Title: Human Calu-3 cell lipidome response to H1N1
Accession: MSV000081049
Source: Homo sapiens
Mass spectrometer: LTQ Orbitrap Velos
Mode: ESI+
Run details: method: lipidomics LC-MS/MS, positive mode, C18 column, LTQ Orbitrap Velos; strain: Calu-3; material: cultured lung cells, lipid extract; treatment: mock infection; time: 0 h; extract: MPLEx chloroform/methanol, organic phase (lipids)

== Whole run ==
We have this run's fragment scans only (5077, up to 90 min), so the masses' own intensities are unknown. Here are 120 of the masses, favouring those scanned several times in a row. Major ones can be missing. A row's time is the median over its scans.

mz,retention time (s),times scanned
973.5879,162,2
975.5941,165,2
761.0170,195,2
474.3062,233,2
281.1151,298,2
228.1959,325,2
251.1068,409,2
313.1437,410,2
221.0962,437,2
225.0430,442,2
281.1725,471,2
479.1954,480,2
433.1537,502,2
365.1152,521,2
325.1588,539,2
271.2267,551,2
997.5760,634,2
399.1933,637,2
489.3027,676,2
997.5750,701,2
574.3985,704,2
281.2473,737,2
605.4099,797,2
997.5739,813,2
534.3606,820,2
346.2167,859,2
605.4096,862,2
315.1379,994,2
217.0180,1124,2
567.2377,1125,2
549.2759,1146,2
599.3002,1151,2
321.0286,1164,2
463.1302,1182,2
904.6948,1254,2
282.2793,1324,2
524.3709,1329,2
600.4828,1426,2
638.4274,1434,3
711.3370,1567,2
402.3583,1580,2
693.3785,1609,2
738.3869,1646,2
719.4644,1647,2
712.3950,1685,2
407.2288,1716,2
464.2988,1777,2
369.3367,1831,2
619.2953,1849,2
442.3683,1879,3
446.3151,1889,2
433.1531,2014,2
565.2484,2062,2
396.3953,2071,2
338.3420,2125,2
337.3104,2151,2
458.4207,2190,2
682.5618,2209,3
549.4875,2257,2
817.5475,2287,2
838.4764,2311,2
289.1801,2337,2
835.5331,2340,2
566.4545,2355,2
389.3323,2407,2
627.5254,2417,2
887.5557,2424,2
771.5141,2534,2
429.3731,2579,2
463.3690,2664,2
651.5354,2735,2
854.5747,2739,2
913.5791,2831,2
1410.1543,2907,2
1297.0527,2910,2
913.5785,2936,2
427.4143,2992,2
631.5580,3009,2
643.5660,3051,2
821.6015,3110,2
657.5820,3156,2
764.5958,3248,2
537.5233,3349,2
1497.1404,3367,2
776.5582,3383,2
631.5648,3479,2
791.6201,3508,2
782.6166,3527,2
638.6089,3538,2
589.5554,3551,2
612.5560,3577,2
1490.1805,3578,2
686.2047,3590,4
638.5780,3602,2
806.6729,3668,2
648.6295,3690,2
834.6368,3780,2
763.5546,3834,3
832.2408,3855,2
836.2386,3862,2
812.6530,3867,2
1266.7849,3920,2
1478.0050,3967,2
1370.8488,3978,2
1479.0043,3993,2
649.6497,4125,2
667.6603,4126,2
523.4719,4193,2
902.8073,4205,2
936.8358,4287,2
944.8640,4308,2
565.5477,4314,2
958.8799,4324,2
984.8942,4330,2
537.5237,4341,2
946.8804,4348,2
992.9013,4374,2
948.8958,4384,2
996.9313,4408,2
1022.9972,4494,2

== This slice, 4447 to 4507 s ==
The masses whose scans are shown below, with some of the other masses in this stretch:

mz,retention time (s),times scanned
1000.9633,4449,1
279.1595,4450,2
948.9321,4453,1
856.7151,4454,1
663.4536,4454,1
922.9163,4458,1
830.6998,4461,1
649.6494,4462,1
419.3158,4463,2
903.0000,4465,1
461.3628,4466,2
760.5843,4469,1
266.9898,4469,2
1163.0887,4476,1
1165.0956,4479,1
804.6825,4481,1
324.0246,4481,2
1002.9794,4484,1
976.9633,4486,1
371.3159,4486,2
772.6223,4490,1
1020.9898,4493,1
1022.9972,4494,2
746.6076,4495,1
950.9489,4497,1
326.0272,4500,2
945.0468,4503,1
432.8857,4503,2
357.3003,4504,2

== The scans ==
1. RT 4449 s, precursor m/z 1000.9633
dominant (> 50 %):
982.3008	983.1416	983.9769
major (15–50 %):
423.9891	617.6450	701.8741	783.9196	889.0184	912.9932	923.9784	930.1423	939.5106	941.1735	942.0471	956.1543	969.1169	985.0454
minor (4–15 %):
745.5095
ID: Tentative composition C65H126NO5+. A better scan would help confirm this.

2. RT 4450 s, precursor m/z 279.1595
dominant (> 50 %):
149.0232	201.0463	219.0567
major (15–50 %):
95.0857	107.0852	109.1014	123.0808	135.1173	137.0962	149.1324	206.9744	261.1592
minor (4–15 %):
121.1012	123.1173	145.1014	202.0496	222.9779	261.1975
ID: Likely formula C16H22O4 ([M+H]+, ion C16H23O4+). Confidence 0.72. Likely class: Benzene and substituted derivatives.

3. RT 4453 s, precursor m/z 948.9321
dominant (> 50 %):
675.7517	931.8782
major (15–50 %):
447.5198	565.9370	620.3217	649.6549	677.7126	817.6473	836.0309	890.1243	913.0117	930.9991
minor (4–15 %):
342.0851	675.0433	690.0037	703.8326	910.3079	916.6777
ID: Tentative composition C61H122NO5+. A better scan would help confirm this.

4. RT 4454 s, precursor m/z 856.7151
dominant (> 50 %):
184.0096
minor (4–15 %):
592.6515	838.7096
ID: Tentative composition C50H99NO7P+. A better scan would help confirm this.

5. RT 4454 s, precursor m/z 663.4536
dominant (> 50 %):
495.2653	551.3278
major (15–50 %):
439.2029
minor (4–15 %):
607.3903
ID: Likely Tris(2,4-di-tert-butylphenyl)phosphate, CC(C)(C)c1ccc(OP(=O)(Oc2ccc(C(C)(C)C)cc2C(C)(C)C)Oc2ccc(C(C)(C)C)cc2C(C)(C)C)c(C(C)(C)C)c1 (C42H63O4P, [M+H]+). Confidence 0.80. Likely class: Organic phosphoric acids and derivatives.
Ranked candidates for C42H63O4P [M+H]+:
  Tris(2,4-di-tert-butylphenyl)phosphate, CC(C)(C)c1ccc(OP(=O)(Oc2ccc(C(C)(C)C)cc2C(C)(C)C)Oc2ccc(C(C)(C)C)cc2C(C)(C)C)c(C(C)(C)C)c1, p=0.80
  tris(3,5-ditert-butylphenyl) phosphate, CC(C)(C)c1cc(OP(=O)(Oc2cc(C(C)(C)C)cc(C(C)(C)C)c2)Oc2cc(C(C)(C)C)cc(C(C)(C)C)c2)cc(C(C)(C)C)c1, p=0.04
  not listed, p=0.16

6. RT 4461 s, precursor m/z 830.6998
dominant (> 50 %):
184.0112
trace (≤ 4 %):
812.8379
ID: Tentative composition C48H97NO7P+. A better scan would help confirm this. Some main peaks are unassigned, so the spectrum may be mixed.

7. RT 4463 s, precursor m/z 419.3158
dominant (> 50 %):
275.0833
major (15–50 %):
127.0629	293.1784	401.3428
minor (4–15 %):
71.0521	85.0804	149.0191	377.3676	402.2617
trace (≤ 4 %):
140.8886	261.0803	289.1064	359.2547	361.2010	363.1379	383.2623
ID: Ion formula C26H43O4+; adduct and structure open. A better scan would help confirm this. Some main peaks are unassigned, so the spectrum may be mixed.

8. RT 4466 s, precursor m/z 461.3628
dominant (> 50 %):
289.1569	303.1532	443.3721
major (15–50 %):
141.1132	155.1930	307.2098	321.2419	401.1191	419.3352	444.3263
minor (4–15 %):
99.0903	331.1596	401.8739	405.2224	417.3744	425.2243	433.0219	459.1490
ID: Ion formula C29H49O4+; adduct and structure open. A better scan would help confirm this. Some main peaks are unassigned, so the spectrum may be mixed.

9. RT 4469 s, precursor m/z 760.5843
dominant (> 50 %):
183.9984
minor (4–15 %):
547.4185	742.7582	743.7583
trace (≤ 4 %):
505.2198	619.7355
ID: Tentative composition C42H83NO8P+. A better scan would help confirm this.

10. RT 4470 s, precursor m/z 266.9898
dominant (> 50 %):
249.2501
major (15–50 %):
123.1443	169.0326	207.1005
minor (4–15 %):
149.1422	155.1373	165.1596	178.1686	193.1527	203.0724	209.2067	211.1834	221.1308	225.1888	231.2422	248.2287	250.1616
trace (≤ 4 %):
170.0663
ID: Likely inorganic or metal-containing ion. A better scan would help confirm this. Confidence 0.78.

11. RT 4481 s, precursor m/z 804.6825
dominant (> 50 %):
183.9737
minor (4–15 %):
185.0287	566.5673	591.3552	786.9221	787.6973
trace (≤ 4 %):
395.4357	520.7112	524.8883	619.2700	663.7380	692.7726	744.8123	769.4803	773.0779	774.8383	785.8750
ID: Tentative composition C46H95NO7P+. A better scan would help confirm this.

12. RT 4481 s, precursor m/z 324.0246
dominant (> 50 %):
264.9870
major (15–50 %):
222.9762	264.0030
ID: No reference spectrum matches. Candidate ion formulas, none certain: C8H16KNO8P+ 0.42. Losses from the precursor: C2H4O2 to 264.0030.

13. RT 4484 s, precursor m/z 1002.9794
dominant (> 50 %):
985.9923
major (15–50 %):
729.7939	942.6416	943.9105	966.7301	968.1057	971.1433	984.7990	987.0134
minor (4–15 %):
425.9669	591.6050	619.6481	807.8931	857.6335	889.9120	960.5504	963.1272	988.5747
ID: Tentative composition C65H128NO5+.

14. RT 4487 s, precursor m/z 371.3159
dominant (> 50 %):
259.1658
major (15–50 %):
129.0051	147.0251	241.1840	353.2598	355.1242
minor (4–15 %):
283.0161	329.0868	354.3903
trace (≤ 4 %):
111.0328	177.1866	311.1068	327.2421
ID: Ion formula C22H43O4+; adduct and structure open. A better scan would help confirm this. Some main peaks are unassigned, so the spectrum may be mixed.

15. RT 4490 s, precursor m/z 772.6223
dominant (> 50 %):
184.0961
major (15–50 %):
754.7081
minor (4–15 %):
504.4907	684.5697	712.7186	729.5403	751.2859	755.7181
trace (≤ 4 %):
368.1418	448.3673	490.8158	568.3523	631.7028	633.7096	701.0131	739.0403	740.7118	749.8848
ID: A weak lead: PC 36:0, C44H88NO8P, [M+H-H2O]+. Confidence 0.56.

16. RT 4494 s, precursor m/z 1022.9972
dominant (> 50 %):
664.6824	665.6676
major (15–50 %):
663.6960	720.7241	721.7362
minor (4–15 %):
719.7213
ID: Ion formula C65H130NO6+; adduct and structure open. The selected precursor is its M+2 isotope peak.

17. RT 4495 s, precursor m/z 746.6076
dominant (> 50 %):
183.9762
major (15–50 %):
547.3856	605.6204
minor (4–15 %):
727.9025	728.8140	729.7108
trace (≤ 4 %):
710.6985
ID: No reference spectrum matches. Candidate ion formulas, none certain: C42H85NO7P+ 0.15.

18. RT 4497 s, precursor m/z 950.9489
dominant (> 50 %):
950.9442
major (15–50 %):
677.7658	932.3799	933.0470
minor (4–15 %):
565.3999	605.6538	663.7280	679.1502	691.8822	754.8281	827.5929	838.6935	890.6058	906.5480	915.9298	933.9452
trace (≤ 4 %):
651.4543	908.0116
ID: Tentative composition C61H124NO5+. A better scan would help confirm this.

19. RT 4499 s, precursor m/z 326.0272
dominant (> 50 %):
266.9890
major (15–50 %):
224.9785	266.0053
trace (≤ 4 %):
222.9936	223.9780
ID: Likely inorganic or metal-containing ion. A better scan would help confirm this. Confidence 0.78.

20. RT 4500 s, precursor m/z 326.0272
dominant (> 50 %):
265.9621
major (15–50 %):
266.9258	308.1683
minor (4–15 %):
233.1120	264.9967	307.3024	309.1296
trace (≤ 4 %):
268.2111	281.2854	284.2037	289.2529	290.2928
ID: Likely inorganic or metal-containing ion. Confidence 0.80.

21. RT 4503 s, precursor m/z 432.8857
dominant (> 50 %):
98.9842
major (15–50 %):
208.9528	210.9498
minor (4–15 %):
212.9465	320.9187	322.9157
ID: Likely inorganic or metal-containing ion. Confidence 0.80.

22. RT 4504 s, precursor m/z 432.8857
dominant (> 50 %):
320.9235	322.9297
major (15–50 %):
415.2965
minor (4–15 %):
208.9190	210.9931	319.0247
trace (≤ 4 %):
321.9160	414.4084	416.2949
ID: Likely inorganic or metal-containing ion. A better scan would help confirm this. Confidence 0.78.

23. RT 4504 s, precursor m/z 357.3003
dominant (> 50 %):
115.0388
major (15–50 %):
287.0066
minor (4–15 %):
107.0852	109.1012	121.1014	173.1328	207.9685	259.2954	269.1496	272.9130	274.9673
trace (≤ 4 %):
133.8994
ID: Likely formula C21H40O4 ([M+H]+, ion C21H41O4+). Confidence 0.86. Likely class: Fatty Acyls.
Ranked candidates for C21H40O4 [M+H]+:
  5-hexadecoxy-5-oxopentanoic acid, CCCCCCCCCCCCCCCCOC(=O)CCCC(=O)O, p=0.06
  bis(2-ethylhexyl) pentanedioate, CCCCC(CC)COC(=O)CCCC(=O)OCC(CC)CCCC, p=0.06
  not listed, p=0.88

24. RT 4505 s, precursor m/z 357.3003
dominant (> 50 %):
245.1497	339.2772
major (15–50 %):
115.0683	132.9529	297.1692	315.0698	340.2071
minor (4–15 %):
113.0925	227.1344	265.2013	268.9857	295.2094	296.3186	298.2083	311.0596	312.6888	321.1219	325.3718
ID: Ion formula C21H41O4+; adduct and structure open. A better scan would help confirm this. Some main peaks are unassigned, so the spectrum may be mixed.

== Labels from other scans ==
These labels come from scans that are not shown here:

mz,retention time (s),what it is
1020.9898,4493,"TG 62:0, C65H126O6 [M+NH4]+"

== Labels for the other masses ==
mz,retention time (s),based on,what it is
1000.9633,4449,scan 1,tentatively C65H126NO5+
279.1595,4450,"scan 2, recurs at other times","probably C16H22O4 [M+H]+ (perhaps background, or a peak's tail)"
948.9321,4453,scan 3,tentatively C61H122NO5+
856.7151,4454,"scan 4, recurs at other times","tentatively C50H99NO7P+ (perhaps background, or a peak's tail)"
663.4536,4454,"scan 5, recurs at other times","likely Tris(2,4-di-tert-butylphenyl)phosphate, C42H63O4P [M+H]+, usually a lab contaminant (perhaps background, or a peak's tail)"
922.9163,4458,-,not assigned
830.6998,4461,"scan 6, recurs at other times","tentatively C48H97NO7P+ (the spectrum may be mixed) (perhaps background, or a peak's tail)"
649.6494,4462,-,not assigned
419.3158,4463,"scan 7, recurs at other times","probably C26H43O4+ (the spectrum may be mixed) (perhaps background, or a peak's tail)"
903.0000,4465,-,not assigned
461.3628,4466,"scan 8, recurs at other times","probably C29H49O4+ (the spectrum may be mixed) (perhaps background, or a peak's tail)"
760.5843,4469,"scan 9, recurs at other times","tentatively C42H83NO8P+ (perhaps background, or a peak's tail)"
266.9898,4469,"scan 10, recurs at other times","probably an inorganic or metal-containing ion (perhaps background, or a peak's tail)"
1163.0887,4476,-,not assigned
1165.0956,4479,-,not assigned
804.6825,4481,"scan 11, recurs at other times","tentatively C46H95NO7P+ (perhaps background, or a peak's tail)"
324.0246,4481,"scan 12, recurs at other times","not assigned (perhaps background, or a peak's tail)"
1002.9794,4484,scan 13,tentatively C65H128NO5+
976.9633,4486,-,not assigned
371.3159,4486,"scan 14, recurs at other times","probably C22H43O4+ (the spectrum may be mixed) (perhaps background, or a peak's tail)"
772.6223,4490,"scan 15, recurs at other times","tentatively PC 36:0, C44H88NO8P [M+H-H2O]+ (perhaps background, or a peak's tail)"
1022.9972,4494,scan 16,perhaps an isotope peak of C65H130NO6+
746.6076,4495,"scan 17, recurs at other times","not assigned (perhaps background, or a peak's tail)"
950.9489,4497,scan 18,tentatively C61H124NO5+
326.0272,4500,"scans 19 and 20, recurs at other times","probably an inorganic or metal-containing ion (perhaps background, or a peak's tail)"
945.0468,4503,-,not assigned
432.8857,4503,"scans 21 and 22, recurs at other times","probably an inorganic or metal-containing ion (perhaps background, or a peak's tail)"
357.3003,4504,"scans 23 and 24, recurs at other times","probably C21H40O4 [M+H]+ (perhaps background, or a peak's tail)"